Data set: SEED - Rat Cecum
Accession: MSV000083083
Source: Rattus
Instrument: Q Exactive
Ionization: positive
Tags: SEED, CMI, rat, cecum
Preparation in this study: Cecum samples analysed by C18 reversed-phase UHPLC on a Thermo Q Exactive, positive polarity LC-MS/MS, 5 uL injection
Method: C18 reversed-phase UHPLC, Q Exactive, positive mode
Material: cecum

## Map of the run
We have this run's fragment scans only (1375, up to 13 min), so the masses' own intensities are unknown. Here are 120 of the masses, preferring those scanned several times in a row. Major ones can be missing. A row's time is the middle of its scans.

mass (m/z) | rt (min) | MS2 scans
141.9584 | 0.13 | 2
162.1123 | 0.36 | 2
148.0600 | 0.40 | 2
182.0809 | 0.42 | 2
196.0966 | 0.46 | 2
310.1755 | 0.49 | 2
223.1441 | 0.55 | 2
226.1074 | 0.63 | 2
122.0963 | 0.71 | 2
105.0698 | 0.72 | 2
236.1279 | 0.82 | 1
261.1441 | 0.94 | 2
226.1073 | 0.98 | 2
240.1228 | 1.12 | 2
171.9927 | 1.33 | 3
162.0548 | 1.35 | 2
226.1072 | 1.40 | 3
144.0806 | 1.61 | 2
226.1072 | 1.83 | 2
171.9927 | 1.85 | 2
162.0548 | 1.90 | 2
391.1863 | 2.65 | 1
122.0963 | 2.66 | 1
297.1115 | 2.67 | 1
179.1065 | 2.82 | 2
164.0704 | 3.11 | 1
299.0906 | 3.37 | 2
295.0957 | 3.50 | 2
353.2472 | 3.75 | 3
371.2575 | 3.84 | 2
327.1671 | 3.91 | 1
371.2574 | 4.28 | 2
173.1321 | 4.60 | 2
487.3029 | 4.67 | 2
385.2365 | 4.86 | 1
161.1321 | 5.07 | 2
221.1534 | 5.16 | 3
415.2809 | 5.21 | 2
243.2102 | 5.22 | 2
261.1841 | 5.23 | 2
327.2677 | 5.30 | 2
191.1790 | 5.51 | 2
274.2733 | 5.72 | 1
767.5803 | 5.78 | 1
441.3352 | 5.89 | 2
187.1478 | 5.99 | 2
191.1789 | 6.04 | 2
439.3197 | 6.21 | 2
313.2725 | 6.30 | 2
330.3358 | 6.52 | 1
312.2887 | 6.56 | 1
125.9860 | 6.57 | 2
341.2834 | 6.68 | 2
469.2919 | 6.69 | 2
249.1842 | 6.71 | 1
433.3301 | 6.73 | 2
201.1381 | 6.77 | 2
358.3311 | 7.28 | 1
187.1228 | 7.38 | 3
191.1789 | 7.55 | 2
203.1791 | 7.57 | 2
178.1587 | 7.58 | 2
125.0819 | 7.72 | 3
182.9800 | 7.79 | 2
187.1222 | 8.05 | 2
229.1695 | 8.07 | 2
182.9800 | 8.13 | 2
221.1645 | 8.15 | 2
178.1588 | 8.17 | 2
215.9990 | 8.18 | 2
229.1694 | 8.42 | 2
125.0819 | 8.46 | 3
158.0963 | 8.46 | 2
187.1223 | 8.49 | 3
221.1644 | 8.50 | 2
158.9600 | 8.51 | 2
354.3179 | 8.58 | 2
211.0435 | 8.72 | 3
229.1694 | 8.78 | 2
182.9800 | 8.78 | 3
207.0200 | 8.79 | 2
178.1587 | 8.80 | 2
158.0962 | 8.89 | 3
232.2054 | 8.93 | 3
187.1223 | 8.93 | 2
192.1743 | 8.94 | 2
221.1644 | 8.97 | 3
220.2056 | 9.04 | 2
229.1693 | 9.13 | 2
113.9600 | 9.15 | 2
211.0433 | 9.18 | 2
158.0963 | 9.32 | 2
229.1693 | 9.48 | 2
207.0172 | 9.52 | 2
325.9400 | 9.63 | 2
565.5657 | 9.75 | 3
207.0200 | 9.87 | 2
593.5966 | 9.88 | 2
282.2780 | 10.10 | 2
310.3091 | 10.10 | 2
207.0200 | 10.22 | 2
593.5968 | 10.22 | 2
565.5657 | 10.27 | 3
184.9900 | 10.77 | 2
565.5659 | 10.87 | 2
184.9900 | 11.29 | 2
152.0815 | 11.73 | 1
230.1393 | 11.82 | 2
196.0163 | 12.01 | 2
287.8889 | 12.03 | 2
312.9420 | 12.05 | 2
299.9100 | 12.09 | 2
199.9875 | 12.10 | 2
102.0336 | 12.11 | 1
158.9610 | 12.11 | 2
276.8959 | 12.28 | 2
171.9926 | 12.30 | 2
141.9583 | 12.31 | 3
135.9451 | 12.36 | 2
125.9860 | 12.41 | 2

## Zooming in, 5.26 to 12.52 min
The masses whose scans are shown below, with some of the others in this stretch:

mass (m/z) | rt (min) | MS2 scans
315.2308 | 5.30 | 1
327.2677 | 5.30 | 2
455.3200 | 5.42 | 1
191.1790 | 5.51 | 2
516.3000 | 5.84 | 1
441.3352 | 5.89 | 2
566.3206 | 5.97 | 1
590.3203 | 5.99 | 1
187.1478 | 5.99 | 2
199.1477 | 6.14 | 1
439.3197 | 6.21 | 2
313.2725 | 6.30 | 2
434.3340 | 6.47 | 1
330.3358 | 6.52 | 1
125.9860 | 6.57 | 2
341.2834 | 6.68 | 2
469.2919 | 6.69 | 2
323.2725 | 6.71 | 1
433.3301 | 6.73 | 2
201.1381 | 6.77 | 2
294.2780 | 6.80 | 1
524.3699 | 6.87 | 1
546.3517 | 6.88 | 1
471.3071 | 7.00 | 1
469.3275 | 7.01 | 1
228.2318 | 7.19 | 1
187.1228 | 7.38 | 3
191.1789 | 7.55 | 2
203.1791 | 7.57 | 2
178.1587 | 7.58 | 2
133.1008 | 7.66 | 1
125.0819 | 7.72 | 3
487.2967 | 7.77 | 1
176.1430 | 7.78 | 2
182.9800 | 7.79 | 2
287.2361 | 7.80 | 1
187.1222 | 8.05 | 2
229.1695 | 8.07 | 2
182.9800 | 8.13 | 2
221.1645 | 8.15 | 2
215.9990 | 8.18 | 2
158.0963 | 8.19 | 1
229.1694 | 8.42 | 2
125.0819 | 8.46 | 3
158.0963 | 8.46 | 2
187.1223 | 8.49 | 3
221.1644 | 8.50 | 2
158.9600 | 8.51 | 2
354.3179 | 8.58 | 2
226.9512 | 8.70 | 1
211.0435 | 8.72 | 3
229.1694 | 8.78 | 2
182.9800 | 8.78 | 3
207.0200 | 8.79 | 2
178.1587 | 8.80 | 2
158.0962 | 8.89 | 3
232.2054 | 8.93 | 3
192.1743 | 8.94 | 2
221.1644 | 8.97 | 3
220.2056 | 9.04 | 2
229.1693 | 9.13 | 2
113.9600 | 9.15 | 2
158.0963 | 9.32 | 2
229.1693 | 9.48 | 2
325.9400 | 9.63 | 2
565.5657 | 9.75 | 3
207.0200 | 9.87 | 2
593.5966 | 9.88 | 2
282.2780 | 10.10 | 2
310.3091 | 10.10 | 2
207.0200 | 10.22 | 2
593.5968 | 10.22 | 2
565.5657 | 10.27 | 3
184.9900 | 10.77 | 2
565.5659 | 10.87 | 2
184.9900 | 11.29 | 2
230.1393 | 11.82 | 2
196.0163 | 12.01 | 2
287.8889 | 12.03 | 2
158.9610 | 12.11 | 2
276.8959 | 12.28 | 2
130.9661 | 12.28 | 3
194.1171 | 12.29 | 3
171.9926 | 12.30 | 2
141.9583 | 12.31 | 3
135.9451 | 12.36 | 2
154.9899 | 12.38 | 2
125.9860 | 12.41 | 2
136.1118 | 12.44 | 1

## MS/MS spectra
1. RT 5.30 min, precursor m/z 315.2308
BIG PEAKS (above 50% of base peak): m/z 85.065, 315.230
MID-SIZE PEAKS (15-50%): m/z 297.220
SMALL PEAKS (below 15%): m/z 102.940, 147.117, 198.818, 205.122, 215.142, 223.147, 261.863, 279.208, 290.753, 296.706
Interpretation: Ion formula C21H31O2+; adduct and structure open. Class: Steroids and steroid derivatives.
Annotated peaks: 315.230 precursor | 297.220 C21H29O+ | 215.142 C15H19O+ | 205.122 C13H17O2+ | 147.117 C11H15+ | 85.065 C5H9O+

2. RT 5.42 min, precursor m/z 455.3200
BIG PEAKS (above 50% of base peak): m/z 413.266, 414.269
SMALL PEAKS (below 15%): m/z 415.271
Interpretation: Tentative composition C22H47O9+. This spectrum alone may not be enough to confirm it. Some main peaks are unassigned, so the spectrum may be mixed.

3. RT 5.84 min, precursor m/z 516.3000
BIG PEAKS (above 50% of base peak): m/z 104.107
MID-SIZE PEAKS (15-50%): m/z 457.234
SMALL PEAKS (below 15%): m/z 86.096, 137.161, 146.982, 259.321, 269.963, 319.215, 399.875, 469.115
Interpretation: Fragments with one fitting formula: 104.107 C5H14NO+, 86.096 C5H12N+. Candidate ion formulas, none certain: C22H46NO12+ 0.14.

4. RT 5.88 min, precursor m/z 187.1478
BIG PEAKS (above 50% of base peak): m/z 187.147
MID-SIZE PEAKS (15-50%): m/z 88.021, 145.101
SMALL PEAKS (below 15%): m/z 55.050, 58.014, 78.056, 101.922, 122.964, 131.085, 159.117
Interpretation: Ion formula C14H19+; adduct and structure open. A better scan would help confirm this.
Annotated peaks: 187.147 precursor | 159.117 C12H15+ | 145.101 C11H13+ | 131.085 C10H11+

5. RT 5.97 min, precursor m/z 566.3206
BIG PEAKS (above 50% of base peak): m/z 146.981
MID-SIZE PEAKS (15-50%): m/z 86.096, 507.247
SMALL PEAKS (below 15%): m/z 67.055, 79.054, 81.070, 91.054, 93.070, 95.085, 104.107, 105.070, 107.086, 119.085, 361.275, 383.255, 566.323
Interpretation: Ion C28H50NNaO7P+, likely [M+Na]+ of C28H50NO7P; structure open. Class: Glycerophospholipids.
Annotated peaks: 566.323 precursor | 507.247 C25H41NaO7P+ | 146.981 C2H5NaO4P+ | 119.085 C9H11+ | 107.086 C8H11+ | 105.070 C8H9+ | 104.107 C5H14NO+ | 95.085 C7H11+ | 93.070 C7H9+ | 91.054 C7H7+ | 86.096 C5H12N+ | 81.070 C6H9+ | 79.054 C6H7+ | 67.055 C5H7+

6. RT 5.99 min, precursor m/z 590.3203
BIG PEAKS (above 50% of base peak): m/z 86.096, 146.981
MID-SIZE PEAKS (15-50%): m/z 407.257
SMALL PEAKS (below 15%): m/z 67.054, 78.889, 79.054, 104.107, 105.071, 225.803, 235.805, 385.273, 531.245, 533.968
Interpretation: Tentatively the lipid LPC 22:6 (C30H50NO7P, [M+Na]+).
Annotated peaks: 385.273 C25H37O3+ | 146.981 C2H5NaO4P+ | 105.071 C8H9+ | 104.107 C5H14NO+ | 86.096 C5H12N+ | 79.054 C6H7+ | 67.054 C5H7+

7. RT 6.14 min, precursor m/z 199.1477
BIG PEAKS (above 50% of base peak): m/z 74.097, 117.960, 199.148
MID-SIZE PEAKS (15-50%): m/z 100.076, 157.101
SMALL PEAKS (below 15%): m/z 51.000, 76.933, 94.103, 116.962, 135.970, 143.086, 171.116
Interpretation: Ion formula C15H19+; adduct and structure open. A better scan would help confirm this. Some main peaks are unassigned, so the spectrum may be mixed.

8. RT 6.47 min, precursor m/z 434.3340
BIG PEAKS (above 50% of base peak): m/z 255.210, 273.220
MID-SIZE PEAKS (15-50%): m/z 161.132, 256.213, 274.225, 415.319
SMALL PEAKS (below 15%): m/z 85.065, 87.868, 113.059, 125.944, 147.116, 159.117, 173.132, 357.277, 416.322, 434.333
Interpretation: Tentative composition C27H45O4+. The selected precursor is its M+1 isotope peak.

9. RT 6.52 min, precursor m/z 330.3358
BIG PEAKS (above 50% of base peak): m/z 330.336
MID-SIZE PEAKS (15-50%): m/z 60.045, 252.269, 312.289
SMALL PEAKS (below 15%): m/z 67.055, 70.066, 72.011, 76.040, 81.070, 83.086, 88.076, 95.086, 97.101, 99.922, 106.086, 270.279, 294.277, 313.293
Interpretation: Ion formula C20H44NO2+; adduct and structure open.
Annotated peaks: 330.336 precursor | 270.279 C17H36NO+ | 252.269 C17H34N+ | 106.086 C4H12NO2+ | 97.101 C7H13+ | 95.086 C7H11+ | 88.076 C4H10NO+ | 83.086 C6H11+ | 81.070 C6H9+ | 76.040 C2H6NO2+ | 70.066 C4H8N+ | 67.055 C5H7+ | 60.045 C2H6NO+

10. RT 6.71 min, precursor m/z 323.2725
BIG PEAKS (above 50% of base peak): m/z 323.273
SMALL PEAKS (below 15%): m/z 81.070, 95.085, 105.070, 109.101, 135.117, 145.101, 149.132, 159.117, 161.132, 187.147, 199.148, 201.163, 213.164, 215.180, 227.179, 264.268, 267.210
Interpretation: Tentative composition C24H35+. A better scan would help confirm this.
Annotated peaks: 323.273 precursor | 267.210 C20H27+ | 227.179 C17H23+ | 215.180 C16H23+ | 213.164 C16H21+ | 201.163 C15H21+ | 199.148 C15H19+ | 187.147 C14H19+ | 161.132 C12H17+ | 159.117 C12H15+ | 149.132 C11H17+ | 145.101 C11H13+ | 135.117 C10H15+ | 109.101 C8H13+ | 105.070 C8H9+ | 95.085 C7H11+ | 81.070 C6H9+

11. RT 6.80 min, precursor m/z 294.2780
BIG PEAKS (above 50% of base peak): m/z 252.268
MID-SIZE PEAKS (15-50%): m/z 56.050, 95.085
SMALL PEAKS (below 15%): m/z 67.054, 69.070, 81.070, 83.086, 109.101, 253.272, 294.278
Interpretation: Tentative composition C19H36NO+.
Annotated peaks: 294.278 precursor | 252.268 C17H34N+ | 109.101 C8H13+ | 95.085 C7H11+ | 83.086 C6H11+ | 81.070 C6H9+ | 69.070 C5H9+ | 67.054 C5H7+ | 56.050 C3H6N+
Possible structures for C19H37NO2 [M+H-H2O]+ (probability): CCCCCCCCCCCCC=CC(O)C(C)NC(C)=O (in silico) 10% | CCCCCCCCCCCCCC=CC(O)CNC(C)=O (in silico) 4% | none of these 86%

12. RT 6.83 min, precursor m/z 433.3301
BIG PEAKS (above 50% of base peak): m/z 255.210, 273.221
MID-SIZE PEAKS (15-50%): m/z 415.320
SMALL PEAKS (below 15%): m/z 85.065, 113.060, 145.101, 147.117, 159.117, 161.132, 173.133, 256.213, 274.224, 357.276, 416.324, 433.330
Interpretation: [M+H]+ of C27H44O4; a weak lead is Barbourgenin, CC1C2C(CC3C4CCC5CC(O)CCC5(C)C4CCC32C)OC12CCC(CO)CO2 or something close to it.
Annotated peaks: 433.330 precursor | 415.320 C27H43O3+ | 273.221 C19H29O+ | 255.210 C19H27+ | 173.133 C13H17+ | 161.132 C12H17+ | 159.117 C12H15+ | 147.117 C11H15+ | 145.101 C11H13+ | 113.060 C6H9O2+ | 85.065 C5H9O+

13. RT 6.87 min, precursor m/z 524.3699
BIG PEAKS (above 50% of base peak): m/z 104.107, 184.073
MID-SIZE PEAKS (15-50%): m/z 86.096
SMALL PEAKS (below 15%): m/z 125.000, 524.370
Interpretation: Level 3: LPC 18:0 | C26H54NO7P | [M+H]+.
Annotated peaks: 524.370 precursor | 184.073 C5H15NO4P+ | 125.000 C2H6O4P+ | 104.107 C5H14NO+ | 86.096 C5H12N+

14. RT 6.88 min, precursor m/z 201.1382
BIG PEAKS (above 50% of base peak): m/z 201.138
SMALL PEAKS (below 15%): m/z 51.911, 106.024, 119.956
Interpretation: Ion formula C13H17N2+; adduct and structure open. A better scan would help confirm this.

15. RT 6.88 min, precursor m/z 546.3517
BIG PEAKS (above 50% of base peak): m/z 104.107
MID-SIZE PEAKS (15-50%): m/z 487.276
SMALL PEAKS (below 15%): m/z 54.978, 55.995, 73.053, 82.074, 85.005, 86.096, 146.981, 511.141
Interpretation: Elutes with scan 13, and together they fit one molecule, C26H54NO7P, as [M+H]+ there and [M+Na]+ here. Tentatively the lipid LPC 18:0 (C26H54NO7P, [M+Na]+).
Annotated peaks: 146.981 C2H5NaO4P+ | 104.107 C5H14NO+ | 86.096 C5H12N+ | 54.978 NaO2+

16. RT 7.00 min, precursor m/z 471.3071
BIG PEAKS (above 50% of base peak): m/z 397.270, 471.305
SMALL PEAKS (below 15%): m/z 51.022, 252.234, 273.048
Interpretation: Tentative composition C27H44NaO5+.
Annotated peaks: 471.305 precursor | 397.270 C24H38NaO3+

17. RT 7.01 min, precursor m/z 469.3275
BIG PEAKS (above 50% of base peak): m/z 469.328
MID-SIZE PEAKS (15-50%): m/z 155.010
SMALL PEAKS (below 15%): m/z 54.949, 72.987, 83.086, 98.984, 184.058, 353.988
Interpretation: Fragments with one fitting formula: 83.086 C6H11+. Candidate ion formulas, none certain: C23H50O7P+ 0.37.

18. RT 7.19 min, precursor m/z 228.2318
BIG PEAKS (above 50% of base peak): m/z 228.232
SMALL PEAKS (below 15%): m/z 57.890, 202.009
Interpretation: Tentative composition C14H30NO+. A better scan would help confirm this.

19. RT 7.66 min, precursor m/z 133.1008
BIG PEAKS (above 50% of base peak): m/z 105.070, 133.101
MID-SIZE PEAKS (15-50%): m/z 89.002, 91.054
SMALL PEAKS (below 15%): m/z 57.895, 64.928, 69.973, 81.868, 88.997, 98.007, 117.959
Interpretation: Ion C10H13+, likely [M+H-H2O]+ of C10H14O; structure open. A better scan would help confirm this.
Annotated peaks: 133.101 precursor | 105.070 C8H9+ | 91.054 C7H7+
Possible structures for C10H14O [M+H-H2O]+ (probability): 4-tert-Butylphenol, CC(C)(C)c1ccc(O)cc1 12% | p-Cymen-8-ol, Cc1ccc(C(C)(C)O)cc1 4% | Cuminyl alcohol, CC(C)c1ccc(CO)cc1 3% | none of these 81%

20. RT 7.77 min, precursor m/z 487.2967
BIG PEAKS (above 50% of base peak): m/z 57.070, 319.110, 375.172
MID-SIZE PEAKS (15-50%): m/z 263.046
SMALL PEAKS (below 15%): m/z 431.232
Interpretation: Tentatively CC(C)(C)c1cc2c(c(C(C)(C)C)c1)OP(=O)(O)Oc1c(cc(C(C)(C)C)cc1C(C)(C)C)C2 (C29H43O4P, [M+H]+). Class: Organic phosphoric acids and derivatives.
Annotated peaks: 375.172 C21H28O4P+ | 319.110 C17H20O4P+ | 263.046 C13H12O4P+ | 57.070 C4H9+
Possible structures for C29H43O4P [M+H]+ (probability): CC(C)(C)c1cc2c(c(C(C)(C)C)c1)OP(=O)(O)Oc1c(cc(C(C)(C)C)cc1C(C)(C)C)C2 53% | CC(C)(C)c1ccc2c(C(C)(C)C)c1Cc1c(C(C)(C)C)ccc(c1C(C)(C)C)OP(=O)(O)O2 4% | COP1(=O)Oc2c(cc(C(C)(C)C)cc2C(C)(C)C)-c2cc(C(C)(C)C)cc(C(C)(C)C)c2O1 4% | CC(C)(C)c1cc2c(c(C(C)(C)C)c1)Cc1c(cc(C(C)(C)C)cc1C(C)(C)C)OP(=O)(O)O2 4% | none of these 35%

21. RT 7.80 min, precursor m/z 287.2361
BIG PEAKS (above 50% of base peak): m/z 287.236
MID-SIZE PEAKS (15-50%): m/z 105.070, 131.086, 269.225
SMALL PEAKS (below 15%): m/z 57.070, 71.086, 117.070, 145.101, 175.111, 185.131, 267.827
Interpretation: Ion formula C20H31O+; adduct and structure open.
Annotated peaks: 287.236 precursor | 185.131 C14H17+ | 175.111 C12H15O+ | 145.101 C11H13+ | 131.086 C10H11+ | 117.070 C9H9+ | 105.070 C8H9+ | 71.086 C5H11+ | 57.070 C4H9+

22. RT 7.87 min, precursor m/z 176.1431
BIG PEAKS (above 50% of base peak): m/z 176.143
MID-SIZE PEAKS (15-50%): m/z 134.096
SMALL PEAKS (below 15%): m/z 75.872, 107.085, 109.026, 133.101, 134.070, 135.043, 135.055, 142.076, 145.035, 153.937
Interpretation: Ion formula C12H18N+; adduct and structure open. A better scan would help confirm this.
Annotated peaks: 176.143 precursor | 134.096 C9H12N+ | 133.101 C10H13+ | 107.085 C8H11+

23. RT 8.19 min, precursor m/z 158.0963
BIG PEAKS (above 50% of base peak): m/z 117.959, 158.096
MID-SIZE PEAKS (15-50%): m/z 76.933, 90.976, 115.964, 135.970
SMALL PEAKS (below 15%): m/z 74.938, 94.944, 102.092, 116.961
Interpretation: Reads as inorganic or metal-containing ion.

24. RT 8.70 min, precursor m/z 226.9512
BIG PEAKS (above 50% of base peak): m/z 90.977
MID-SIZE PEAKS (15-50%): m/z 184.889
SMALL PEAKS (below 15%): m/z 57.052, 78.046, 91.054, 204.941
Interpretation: Reads as salt cluster ion.

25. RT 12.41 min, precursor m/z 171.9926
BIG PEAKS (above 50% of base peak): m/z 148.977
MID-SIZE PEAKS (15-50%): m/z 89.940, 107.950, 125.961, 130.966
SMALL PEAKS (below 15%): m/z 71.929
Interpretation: Reads as inorganic or metal-containing ion.

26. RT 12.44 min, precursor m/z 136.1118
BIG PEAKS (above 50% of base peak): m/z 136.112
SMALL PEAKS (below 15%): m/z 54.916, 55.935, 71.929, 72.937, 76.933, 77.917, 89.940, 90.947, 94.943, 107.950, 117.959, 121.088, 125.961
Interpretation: Tentative composition C9H14N+.

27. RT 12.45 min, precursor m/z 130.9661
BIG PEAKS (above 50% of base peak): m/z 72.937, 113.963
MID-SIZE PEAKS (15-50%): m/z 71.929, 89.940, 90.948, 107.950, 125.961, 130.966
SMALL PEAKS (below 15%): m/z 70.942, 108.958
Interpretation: Reads as inorganic or metal-containing ion.

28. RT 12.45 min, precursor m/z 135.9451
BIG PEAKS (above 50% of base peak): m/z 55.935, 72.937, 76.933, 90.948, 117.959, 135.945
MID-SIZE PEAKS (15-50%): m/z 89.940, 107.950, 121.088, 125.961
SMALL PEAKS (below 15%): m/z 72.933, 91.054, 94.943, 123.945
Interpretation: Reads as inorganic or metal-containing ion.

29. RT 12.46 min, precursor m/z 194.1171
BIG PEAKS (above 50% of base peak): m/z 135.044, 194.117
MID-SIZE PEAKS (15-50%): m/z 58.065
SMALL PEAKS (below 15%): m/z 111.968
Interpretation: Tentatively (4-carboxyphenyl)methyl-trimethylazanium, C[N+](C)(C)Cc1ccc(C(=O)O)cc1 (C11H16NO2, [M]+).
Annotated peaks: 194.117 precursor | 135.044 C8H7O2+ | 58.065 C3H8N+
Possible structures for C11H16NO2 [M]+ (probability): (4-carboxyphenyl)methyl-trimethylazanium, C[N+](C)(C)Cc1ccc(C(=O)O)cc1 58% | (3-carboxyphenyl)methyl-trimethylazanium, C[N+](C)(C)Cc1cccc(C(=O)O)c1 6% | none of these 36%

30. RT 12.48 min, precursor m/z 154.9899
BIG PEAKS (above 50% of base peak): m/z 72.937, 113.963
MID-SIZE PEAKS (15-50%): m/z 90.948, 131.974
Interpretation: Reads as inorganic or metal-containing ion.

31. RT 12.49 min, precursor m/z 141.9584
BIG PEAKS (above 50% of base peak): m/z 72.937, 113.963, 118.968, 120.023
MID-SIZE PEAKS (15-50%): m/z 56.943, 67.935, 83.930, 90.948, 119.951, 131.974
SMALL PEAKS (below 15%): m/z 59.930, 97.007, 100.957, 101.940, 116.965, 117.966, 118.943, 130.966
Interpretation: Reads as inorganic or metal-containing ion.

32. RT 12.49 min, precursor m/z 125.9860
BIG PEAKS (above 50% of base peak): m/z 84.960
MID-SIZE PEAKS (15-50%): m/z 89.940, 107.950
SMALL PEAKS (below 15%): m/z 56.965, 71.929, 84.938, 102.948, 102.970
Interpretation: Reads as inorganic or metal-containing ion.

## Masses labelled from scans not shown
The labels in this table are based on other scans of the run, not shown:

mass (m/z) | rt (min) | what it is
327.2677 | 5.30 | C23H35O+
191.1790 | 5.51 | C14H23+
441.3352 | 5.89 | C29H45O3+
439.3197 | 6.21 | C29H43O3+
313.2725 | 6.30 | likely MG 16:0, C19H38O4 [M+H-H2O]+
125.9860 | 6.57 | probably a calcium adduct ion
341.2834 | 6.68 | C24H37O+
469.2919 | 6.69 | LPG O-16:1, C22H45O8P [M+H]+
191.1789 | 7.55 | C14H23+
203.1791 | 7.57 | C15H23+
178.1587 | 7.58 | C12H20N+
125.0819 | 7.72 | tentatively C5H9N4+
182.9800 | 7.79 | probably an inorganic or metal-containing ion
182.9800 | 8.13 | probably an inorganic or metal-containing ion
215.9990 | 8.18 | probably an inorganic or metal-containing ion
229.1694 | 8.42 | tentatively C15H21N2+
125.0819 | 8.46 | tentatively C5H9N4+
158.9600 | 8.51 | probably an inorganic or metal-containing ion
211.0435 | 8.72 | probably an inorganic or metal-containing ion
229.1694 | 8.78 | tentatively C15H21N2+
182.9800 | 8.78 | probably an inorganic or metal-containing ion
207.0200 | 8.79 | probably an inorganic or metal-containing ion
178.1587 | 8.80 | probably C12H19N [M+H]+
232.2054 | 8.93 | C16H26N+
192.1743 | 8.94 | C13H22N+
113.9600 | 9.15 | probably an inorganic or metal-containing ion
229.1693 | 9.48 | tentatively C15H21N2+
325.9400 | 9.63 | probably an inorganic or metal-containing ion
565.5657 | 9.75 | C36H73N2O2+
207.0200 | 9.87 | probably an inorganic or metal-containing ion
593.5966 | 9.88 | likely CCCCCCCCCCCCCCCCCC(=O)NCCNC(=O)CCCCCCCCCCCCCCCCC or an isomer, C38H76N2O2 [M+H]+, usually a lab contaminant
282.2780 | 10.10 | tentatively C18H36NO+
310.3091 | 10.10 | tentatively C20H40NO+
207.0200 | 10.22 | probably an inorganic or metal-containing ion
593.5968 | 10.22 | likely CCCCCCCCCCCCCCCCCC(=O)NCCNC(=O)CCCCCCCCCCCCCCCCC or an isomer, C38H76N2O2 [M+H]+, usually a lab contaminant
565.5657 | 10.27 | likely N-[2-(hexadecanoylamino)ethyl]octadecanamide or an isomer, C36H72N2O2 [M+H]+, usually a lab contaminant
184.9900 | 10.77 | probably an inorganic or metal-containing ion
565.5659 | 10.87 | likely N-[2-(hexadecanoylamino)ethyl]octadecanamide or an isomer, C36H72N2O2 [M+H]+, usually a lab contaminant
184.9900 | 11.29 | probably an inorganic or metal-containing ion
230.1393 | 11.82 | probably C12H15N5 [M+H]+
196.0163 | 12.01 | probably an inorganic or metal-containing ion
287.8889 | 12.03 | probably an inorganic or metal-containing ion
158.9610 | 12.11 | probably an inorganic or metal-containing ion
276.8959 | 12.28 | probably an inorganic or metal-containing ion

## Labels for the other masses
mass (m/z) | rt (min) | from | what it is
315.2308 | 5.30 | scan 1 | C21H31O2+
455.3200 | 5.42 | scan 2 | tentatively C22H47O9+ (the spectrum may be mixed)
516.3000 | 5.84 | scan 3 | not assigned
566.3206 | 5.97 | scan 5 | probably C28H50NO7P [M+Na]+
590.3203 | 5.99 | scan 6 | tentatively LPC 22:6, C30H50NO7P [M+Na]+
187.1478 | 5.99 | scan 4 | probably C14H19+
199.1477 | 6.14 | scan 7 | probably C15H19+ (the spectrum may be mixed)
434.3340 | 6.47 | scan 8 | perhaps an isotope peak of C27H45O4+
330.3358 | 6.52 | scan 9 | C20H44NO2+
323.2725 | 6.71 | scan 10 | tentatively C24H35+
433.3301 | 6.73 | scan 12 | tentatively Barbourgenin or an isomer, C27H44O4 [M+H]+
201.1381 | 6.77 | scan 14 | probably C13H17N2+
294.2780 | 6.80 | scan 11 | tentatively C19H36NO+
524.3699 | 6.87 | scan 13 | LPC 18:0, C26H54NO7P [M+H]+
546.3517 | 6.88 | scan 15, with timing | probably [M+Na]+ of the molecule that gives 524.3699 (LPC 18:0)
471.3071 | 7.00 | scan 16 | tentatively C27H44NaO5+
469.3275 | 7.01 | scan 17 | not assigned
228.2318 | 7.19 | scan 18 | tentatively C14H30NO+
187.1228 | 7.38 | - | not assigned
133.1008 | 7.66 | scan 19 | probably C10H14O [M+H-H2O]+
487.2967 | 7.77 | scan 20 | tentatively CC(C)(C)c1cc2c(c(C(C)(C)C)c1)OP(=O)(O)Oc1c(cc(C(C)(C)C)cc1C(C)(C)C)C2, C29H43O4P [M+H]+, usually a lab contaminant
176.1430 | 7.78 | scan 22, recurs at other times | probably C12H18N+ (perhaps background, or a peak's tail)
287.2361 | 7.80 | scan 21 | C20H31O+
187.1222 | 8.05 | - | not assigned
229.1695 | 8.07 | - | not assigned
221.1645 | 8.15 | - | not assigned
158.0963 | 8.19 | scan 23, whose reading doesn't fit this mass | not assigned
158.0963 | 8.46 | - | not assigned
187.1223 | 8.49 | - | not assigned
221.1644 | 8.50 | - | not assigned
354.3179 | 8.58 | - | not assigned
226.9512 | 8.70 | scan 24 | probably a salt cluster ion
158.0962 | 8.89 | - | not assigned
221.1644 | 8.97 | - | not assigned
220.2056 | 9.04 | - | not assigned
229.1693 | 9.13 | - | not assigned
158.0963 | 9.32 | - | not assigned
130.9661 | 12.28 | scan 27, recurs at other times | probably an inorganic or metal-containing ion (perhaps background, or a peak's tail)
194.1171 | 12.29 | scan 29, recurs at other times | tentatively (4-carboxyphenyl)methyl-trimethylazanium, C11H16NO2 [M]+, usually a lab contaminant (perhaps background, or a peak's tail)
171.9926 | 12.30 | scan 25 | probably an inorganic or metal-containing ion
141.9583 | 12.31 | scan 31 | probably an inorganic or metal-containing ion
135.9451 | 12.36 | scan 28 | probably an inorganic or metal-containing ion
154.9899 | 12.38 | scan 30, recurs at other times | probably an inorganic or metal-containing ion (perhaps background, or a peak's tail)
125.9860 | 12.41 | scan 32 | probably an inorganic or metal-containing ion
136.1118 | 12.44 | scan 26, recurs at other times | tentatively C9H14N+ (perhaps background, or a peak's tail)

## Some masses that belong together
- At 6.87 min, 2 masses probably come from one molecule, LPC 18:0 (C26H54NO7P): 524.3699 [M+H]+ and 546.3517 [M+Na]+.